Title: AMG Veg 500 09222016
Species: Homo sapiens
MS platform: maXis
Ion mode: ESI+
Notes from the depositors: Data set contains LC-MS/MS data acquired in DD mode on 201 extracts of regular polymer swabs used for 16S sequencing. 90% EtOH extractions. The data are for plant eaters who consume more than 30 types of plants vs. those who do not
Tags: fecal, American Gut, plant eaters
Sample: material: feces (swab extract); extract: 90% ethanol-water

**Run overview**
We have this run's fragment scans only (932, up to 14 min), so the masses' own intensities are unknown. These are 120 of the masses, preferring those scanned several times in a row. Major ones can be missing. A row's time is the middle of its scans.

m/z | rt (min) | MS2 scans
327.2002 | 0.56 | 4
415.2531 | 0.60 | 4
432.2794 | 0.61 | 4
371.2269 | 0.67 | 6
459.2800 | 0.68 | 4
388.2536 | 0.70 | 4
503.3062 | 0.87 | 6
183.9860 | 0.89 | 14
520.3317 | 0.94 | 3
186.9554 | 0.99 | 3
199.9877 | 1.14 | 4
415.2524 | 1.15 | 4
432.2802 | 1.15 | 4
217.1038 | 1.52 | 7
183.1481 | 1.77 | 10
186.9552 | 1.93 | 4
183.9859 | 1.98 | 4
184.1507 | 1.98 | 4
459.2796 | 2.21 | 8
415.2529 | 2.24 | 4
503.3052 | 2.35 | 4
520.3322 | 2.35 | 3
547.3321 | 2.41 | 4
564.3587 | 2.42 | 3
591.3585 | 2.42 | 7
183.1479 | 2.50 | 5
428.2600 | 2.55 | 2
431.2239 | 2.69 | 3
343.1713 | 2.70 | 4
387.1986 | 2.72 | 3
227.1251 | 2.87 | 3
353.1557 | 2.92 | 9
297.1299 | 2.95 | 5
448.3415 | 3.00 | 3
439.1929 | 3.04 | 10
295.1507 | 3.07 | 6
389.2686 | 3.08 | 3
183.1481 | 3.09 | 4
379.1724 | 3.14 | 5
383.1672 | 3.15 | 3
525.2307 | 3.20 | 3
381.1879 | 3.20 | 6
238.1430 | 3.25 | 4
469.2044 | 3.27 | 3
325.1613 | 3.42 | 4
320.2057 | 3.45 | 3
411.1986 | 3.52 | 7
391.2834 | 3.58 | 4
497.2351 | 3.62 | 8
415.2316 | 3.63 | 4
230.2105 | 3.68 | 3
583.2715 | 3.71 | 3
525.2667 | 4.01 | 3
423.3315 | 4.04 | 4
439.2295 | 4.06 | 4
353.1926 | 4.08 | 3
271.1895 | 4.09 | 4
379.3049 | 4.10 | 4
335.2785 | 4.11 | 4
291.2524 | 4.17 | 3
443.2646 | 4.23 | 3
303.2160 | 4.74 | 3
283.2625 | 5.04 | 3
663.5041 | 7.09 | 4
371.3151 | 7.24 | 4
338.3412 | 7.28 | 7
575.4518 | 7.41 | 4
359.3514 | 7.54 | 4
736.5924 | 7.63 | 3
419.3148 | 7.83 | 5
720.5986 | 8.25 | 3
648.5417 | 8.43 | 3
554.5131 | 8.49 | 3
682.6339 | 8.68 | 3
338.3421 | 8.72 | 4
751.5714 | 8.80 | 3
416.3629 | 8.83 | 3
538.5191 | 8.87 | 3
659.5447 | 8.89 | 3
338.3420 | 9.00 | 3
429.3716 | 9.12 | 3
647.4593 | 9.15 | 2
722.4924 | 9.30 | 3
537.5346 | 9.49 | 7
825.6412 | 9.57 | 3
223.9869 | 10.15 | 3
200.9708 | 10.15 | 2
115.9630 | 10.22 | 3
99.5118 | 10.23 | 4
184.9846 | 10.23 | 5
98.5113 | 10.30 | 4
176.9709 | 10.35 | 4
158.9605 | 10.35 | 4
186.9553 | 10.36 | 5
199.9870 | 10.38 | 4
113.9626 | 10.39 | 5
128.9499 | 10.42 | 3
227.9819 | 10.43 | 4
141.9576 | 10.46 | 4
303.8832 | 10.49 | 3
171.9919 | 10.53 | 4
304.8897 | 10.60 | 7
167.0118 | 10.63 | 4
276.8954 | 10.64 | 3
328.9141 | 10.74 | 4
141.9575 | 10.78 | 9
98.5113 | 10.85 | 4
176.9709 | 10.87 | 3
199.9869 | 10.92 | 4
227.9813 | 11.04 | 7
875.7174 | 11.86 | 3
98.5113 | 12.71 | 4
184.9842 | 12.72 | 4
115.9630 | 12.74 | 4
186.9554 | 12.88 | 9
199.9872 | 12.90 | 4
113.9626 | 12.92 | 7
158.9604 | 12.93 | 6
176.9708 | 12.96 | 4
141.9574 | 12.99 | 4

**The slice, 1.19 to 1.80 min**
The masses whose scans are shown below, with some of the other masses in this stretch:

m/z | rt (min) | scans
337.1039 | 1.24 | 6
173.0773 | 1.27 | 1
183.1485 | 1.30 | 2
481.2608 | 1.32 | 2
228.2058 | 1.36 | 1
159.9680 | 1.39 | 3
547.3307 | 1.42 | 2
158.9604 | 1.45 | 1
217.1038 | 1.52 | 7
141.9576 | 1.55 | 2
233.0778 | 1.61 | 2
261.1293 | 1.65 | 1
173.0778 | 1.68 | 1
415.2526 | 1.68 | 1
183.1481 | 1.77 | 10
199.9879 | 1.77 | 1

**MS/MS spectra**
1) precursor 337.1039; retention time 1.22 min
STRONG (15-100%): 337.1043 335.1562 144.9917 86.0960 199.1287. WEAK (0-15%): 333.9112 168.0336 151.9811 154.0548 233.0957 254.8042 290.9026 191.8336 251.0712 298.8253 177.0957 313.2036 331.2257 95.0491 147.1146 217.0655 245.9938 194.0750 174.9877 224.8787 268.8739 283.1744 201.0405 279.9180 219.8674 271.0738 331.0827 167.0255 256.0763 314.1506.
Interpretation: No confident match or formula.

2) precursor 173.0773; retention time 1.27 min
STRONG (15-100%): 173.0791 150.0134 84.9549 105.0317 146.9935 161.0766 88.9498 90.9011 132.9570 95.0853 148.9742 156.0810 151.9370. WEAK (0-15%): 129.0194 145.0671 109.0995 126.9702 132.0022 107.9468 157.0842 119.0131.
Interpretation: Not annotated.

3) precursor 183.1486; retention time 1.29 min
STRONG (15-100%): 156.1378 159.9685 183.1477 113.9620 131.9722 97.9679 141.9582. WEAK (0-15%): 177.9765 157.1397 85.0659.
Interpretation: C10H19N2O+; most likely C10H18N2O as [M+H]+. No structure assigned. Some main peaks are unassigned, so the spectrum may be mixed.

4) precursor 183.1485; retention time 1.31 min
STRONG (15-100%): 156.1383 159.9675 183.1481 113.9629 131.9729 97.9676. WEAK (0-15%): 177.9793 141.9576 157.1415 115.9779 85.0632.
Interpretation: Ion formula probably C10H19N2O+. This scan alone may not settle the call.

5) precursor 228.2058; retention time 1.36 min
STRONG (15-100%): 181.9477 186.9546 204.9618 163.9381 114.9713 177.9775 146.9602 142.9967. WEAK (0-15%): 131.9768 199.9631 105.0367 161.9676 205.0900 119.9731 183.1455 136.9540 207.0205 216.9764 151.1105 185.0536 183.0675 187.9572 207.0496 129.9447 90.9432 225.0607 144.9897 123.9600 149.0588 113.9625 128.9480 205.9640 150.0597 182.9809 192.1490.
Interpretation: Losses from the precursor: C2H7N to 183.1455.

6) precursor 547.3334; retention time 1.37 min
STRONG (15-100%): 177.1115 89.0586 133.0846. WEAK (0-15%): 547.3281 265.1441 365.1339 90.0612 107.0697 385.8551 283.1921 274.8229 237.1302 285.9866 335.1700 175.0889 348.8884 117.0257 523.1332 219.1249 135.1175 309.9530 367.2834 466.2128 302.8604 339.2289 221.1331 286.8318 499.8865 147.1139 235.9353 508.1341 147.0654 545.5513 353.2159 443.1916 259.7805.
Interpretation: Likely dodecaethylene glycol, OCCOCCOCCOCCOCCOCCOCCOCCOCCOCCOCCOCCO (C24H50O13, [M+H]+). Confidence 0.83.
Structure candidates for C24H50O13 [M+H]+, most likely first:
  dodecaethylene glycol, OCCOCCOCCOCCOCCOCCOCCOCCOCCOCCOCCOCCO 83%
  other 17%
Peaks:
  89.0586 C4H9O2+ (piece *CCOCCO)
  107.0697 C4H11O3+ (piece *OCCOCCO)
  133.0846 C6H13O3+ (piece *CCOCCOCCO)
  177.1115 C8H17O4+ (piece *CCOCCOCCOCCO)
  237.1302 C10H21O6+ (piece *OCCOCCOCCOCCOCCO)
  353.2159 C16H33O8+ (piece *CCOCCOCCOCCOCCOCCOCCOCCO)
  547.3281 C24H51O13+ precursor

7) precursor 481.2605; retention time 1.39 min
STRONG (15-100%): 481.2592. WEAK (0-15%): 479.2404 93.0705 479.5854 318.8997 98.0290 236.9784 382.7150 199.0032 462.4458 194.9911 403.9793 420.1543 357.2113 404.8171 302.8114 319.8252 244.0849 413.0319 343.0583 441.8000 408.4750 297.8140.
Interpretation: Ion formula probably C20H42NaO11+. This ion alone may not settle the call.

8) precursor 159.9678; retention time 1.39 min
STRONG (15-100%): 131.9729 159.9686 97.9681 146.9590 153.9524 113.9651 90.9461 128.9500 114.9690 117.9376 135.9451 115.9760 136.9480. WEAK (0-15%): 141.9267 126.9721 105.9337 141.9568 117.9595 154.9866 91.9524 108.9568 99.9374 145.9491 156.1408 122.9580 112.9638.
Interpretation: Likely inorganic or metal-containing ion. Confidence 0.80.

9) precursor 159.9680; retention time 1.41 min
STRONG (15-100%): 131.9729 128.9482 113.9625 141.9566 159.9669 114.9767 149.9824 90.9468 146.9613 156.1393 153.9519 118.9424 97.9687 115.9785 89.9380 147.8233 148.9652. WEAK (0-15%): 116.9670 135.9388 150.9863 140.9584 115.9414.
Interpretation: Likely inorganic or metal-containing ion. Confidence 0.80.

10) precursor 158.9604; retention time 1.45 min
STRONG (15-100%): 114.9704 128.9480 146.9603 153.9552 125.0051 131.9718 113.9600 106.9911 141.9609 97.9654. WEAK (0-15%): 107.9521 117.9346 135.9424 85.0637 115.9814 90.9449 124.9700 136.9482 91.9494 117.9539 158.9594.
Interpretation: Likely inorganic or metal-containing ion. Confidence 0.80.

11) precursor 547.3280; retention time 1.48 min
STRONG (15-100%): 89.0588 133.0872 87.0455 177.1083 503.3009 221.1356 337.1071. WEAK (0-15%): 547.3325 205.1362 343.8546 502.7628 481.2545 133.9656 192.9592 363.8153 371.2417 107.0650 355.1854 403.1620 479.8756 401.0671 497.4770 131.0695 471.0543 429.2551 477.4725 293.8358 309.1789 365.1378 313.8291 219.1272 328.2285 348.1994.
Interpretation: Unassigned.

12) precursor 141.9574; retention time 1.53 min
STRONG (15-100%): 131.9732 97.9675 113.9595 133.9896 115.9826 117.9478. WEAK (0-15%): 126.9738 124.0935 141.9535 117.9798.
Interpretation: Likely inorganic or metal-containing ion. Confidence 0.80.

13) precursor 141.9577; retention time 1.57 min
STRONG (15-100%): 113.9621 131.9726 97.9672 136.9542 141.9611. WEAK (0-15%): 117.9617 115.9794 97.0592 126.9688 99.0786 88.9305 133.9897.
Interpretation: Likely inorganic or metal-containing ion. Confidence 0.80.

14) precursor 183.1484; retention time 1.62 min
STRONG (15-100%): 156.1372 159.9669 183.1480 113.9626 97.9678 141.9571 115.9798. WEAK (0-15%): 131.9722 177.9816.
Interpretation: C10H19N2O+; most likely C10H18N2O as [M+H]+. No structure assigned. Some main peaks are unassigned, so the spectrum may be mixed.

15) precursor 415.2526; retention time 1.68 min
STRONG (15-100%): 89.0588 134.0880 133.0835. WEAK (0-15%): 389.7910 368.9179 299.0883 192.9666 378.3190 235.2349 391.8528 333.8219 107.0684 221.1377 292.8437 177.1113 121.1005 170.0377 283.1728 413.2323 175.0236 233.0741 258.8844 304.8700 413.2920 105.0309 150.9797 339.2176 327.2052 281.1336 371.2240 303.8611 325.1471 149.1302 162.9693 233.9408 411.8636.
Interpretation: Tentatively Nonaethylene glycol, OCCOCCOCCOCCOCCOCCOCCOCCOCCO (C18H38O10, [M+H]+).

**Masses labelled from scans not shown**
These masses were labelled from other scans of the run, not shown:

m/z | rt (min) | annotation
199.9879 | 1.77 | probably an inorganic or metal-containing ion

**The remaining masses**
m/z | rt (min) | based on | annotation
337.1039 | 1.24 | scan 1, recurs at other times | unknown (perhaps background, or a peak's tail)
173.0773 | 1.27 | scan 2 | unknown
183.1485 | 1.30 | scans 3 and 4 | probably C10H18N2O [M+H]+ (the spectrum may be mixed)
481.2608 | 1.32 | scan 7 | tentatively C20H42NaO11+
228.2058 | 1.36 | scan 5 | unknown
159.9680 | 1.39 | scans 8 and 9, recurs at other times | probably an inorganic or metal-containing ion (perhaps background, or a peak's tail)
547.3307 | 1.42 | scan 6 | likely dodecaethylene glycol, C24H50O13 [M+H]+, usually a lab contaminant
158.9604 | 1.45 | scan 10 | probably an inorganic or metal-containing ion
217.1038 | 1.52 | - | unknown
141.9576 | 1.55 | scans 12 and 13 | probably an inorganic or metal-containing ion
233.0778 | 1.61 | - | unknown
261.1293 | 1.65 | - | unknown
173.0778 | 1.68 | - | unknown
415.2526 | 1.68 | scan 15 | tentatively Nonaethylene glycol, C18H38O10 [M+H]+, usually a lab contaminant
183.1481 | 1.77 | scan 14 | probably C10H18N2O [M+H]+ (the spectrum may be mixed)